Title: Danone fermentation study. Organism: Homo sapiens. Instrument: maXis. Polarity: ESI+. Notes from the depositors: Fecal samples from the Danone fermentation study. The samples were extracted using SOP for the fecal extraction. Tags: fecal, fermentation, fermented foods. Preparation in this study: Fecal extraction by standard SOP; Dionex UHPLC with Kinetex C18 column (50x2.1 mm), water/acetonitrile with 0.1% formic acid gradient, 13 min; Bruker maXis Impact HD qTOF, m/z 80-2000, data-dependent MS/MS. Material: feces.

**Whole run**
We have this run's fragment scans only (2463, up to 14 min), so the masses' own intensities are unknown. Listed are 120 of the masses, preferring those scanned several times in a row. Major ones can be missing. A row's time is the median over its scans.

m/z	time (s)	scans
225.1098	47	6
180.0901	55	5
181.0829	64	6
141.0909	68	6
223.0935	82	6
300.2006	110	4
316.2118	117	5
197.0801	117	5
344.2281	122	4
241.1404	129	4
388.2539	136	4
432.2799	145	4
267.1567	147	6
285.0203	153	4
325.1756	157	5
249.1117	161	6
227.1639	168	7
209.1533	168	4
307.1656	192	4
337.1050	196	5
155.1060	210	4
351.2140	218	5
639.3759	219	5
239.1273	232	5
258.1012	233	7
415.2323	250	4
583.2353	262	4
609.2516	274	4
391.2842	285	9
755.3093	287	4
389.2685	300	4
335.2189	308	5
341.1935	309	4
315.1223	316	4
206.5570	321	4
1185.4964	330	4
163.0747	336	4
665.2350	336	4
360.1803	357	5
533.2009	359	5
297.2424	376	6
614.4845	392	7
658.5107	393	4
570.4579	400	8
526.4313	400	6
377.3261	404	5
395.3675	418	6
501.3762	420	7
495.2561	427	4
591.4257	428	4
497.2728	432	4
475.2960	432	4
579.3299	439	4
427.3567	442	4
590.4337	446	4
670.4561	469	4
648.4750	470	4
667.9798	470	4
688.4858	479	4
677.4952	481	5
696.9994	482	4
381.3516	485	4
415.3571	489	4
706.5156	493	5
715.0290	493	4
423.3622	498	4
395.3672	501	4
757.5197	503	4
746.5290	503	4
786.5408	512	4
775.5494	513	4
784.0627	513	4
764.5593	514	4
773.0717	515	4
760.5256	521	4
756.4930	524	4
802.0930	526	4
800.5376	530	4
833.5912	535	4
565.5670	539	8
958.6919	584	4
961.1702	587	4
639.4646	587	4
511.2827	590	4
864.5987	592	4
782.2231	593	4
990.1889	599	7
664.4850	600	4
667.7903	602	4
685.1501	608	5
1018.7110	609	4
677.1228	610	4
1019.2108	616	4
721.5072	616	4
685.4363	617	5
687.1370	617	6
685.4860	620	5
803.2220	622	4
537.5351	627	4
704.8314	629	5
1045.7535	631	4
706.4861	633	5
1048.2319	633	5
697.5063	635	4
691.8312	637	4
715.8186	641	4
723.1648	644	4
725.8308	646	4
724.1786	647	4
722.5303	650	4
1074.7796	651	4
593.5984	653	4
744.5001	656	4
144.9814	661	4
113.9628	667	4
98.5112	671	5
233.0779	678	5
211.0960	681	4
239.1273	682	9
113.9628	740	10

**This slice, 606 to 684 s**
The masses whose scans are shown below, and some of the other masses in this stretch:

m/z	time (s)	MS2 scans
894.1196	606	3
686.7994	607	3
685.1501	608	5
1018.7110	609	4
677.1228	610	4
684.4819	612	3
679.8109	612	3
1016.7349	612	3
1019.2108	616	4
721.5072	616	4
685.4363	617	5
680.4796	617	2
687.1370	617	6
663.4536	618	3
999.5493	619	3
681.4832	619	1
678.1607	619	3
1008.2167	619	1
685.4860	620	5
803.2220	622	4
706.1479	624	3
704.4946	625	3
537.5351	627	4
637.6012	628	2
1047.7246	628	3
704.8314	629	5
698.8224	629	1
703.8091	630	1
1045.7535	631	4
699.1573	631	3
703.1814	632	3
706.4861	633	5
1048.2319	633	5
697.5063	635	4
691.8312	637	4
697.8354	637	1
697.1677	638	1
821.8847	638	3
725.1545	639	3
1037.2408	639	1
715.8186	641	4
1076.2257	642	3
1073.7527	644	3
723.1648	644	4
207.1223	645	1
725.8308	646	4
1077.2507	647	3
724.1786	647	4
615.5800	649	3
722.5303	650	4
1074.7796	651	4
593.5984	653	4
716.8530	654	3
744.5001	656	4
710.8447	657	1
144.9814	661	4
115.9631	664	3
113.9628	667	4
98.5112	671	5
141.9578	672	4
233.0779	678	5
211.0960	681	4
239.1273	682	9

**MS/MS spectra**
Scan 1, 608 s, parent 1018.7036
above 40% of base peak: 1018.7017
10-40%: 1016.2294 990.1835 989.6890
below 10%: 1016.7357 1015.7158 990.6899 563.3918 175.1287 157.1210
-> Fragments with one fitting formula: 157.1210 C9H17O2+.

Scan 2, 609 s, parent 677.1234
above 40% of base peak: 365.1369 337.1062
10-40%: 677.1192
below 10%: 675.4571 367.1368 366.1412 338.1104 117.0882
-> No annotation.

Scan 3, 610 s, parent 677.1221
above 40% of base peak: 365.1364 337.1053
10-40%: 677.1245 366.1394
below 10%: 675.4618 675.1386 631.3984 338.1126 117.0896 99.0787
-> No annotation.

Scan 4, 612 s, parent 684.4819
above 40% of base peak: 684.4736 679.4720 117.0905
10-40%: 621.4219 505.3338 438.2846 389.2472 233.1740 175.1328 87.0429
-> Fragments with one fitting formula: 117.0905 C6H13O2+, 87.0429 C4H7O2+.

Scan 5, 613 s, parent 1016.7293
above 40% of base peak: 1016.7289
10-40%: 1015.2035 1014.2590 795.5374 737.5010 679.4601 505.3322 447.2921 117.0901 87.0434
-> Fragments with one fitting formula: 117.0901 C6H13O2+, 87.0434 C4H7O2+.

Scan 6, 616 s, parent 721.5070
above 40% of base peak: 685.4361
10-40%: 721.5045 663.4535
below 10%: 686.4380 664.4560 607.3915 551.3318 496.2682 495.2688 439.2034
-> Tentative composition C44H70N2O4P+. Another ion of the same compound would help confirm this. Some main peaks are unassigned, so the spectrum may be mixed.

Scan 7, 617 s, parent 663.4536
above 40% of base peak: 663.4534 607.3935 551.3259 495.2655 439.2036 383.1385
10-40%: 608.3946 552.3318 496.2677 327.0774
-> Ion formula C42H64O4P+; adduct and structure open.

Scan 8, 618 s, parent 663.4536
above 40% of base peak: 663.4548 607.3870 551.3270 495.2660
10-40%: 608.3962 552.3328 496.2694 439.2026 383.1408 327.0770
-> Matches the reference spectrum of Tris(2,4-di-tert-butylphenyl)phosphate. Formula C42H63O4P, ion [M+H]+, structure CC(C)(C)c1ccc(OP(=O)(Oc2ccc(C(C)(C)C)cc2C(C)(C)C)Oc2ccc(C(C)(C)C)cc2C(C)(C)C)c(C(C)(C)C)c1. Isomers are not excluded. Belongs to Organic acids and derivatives > Organic phosphoric acids and derivatives.

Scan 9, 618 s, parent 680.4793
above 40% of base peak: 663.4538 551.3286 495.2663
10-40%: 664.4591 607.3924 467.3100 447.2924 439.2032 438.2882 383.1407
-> Comes out with scan 8, and the two masses fit one molecule, C42H63O4P, as [M+H]+ there and [M+NH4]+ here. So this ion is probably C42H67NO4P+.

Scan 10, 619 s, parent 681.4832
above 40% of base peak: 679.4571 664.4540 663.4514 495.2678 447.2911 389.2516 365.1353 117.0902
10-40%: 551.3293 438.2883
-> Tentative composition C42H67NO4P+. What was isolated is the M+1 isotope of that ion.

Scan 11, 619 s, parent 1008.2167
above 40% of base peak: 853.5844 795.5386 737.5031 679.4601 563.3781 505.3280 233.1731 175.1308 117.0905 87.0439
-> Fragments with one fitting formula: 117.0905 C6H13O2+, 87.0439 C4H7O2+.

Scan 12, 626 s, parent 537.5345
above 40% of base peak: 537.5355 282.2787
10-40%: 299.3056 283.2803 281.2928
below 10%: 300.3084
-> Ion formula C34H69N2O2+; adduct and structure open.

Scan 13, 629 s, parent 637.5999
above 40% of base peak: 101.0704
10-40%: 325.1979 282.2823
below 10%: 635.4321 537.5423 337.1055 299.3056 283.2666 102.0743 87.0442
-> Reads as inorganic or metal-containing ion. This scan alone may not settle the call.

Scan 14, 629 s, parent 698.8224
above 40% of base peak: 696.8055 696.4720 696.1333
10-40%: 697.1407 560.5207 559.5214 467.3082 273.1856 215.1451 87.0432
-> Fragments with one fitting formula: 87.0432 C4H7O2+.

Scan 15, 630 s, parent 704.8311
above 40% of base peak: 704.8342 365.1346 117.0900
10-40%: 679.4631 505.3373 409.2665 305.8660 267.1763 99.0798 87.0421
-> Fragments with one fitting formula: 117.0900 C6H13O2+, 99.0798 C6H11O+.

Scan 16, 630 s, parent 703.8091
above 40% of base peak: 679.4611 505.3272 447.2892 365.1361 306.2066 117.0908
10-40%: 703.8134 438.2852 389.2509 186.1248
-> Fragments with one fitting formula: 117.0908 C6H13O2+.

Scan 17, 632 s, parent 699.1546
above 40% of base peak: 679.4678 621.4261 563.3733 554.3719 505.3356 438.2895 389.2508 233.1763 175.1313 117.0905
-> Fragments with one fitting formula: 117.0905 C6H13O2+.

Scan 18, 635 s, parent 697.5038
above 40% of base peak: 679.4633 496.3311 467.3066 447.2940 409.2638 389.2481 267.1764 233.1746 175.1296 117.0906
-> Fragments with one fitting formula: 117.0906 C6H13O2+.

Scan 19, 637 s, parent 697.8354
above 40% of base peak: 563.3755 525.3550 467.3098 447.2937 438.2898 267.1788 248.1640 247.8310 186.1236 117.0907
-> Fragments with one fitting formula: 117.0907 C6H13O2+.

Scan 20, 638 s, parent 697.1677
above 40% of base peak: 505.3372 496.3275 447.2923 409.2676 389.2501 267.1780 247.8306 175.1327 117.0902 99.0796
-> Fragments with one fitting formula: 117.0902 C6H13O2+, 99.0796 C6H11O+.

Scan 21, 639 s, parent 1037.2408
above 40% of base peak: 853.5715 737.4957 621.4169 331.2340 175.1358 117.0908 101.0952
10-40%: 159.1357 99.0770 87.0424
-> Fragments with one fitting formula: 117.0908 C6H13O2+, 101.0952 C6H13O+.

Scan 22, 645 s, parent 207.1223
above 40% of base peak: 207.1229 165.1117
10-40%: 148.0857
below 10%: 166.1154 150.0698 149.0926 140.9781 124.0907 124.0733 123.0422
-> Neutral losses: C2H2O to 165.1117. Fragments with one fitting formula: 148.0857 C8H10N3+.

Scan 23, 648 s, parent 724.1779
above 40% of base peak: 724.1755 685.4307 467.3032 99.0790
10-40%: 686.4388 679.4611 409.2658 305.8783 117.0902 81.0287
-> Fragments with one fitting formula: 117.0902 C6H13O2+.

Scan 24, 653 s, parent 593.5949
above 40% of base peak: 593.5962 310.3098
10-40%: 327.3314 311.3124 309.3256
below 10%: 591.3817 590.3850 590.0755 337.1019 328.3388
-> Ion formula C38H77N2O2+; adduct and structure open. This scan alone may not settle the call.

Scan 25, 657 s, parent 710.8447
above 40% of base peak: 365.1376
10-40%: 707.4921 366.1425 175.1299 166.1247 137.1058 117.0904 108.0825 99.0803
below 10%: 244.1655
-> Fragments with one fitting formula: 117.0904 C6H13O2+, 99.0803 C6H11O+.

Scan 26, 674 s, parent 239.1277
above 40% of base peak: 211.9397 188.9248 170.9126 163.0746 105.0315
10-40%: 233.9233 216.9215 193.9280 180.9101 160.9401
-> Tentative composition C13H19O4+. Some main peaks are unassigned, so the spectrum may be mixed.

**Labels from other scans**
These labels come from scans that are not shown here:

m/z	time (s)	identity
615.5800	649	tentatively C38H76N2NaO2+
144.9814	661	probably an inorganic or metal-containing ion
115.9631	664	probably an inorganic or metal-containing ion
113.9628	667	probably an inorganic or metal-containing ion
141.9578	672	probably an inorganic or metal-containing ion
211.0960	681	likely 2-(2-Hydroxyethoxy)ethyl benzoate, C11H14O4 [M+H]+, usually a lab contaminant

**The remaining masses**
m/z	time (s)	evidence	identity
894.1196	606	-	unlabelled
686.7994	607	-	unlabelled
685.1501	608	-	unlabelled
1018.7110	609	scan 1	unlabelled
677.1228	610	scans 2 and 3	unlabelled
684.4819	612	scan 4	unlabelled
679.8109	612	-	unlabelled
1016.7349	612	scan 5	unlabelled
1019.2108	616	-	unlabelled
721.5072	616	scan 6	tentatively C44H70N2O4P+ (the spectrum may be mixed)
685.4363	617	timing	probably [M+Na]+ of the molecule that gives 663.4536 (putatively Tris(2,4-di-tert-butylphenyl)phosphate), usually a lab contaminant
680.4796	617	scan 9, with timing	probably [M+NH4]+ of the molecule that gives 663.4536 (putatively Tris(2,4-di-tert-butylphenyl)phosphate), usually a lab contaminant
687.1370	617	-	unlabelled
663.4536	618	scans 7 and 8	putatively Tris(2,4-di-tert-butylphenyl)phosphate, C42H63O4P [M+H]+, usually a lab contaminant
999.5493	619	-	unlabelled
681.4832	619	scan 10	perhaps an isotope peak of C42H67NO4P+
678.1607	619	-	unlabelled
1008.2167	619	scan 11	unlabelled
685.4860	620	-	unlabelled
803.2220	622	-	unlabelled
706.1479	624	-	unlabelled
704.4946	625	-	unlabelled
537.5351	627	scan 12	probably C34H69N2O2+
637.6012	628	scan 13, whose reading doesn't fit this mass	unlabelled
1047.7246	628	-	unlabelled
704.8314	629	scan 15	unlabelled
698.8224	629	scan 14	unlabelled
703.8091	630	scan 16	unlabelled
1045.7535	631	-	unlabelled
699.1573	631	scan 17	unlabelled
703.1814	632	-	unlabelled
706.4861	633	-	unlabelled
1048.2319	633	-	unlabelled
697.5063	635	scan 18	unlabelled
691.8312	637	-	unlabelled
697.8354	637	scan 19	unlabelled
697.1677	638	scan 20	unlabelled
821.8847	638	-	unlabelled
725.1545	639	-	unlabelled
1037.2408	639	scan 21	unlabelled
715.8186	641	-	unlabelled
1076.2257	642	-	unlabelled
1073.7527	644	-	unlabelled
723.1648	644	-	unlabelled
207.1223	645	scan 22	unlabelled
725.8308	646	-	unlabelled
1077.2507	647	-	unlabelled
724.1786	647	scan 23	unlabelled
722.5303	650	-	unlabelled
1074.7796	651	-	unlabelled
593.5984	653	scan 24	probably C38H77N2O2+
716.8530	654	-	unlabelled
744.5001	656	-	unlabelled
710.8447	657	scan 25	unlabelled
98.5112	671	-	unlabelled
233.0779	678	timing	probably [M+Na]+ of the molecule that gives 211.0960 (likely 2-(2-Hydroxyethoxy)ethyl benzoate), usually a lab contaminant
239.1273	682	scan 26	tentatively C13H19O4+ (the spectrum may be mixed)

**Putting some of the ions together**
- At 618 s, 3 masses probably come from one molecule, putatively Tris(2,4-di-tert-butylphenyl)phosphate (C42H63O4P), usually a lab contaminant: 663.4536 [M+H]+, 685.4363 [M+Na]+ and 680.4796 [M+NH4]+.
- At 681 s, 2 masses probably come from one molecule, likely 2-(2-Hydroxyethoxy)ethyl benzoate (C11H14O4), usually a lab contaminant: 211.0960 [M+H]+ and 233.0779 [M+Na]+.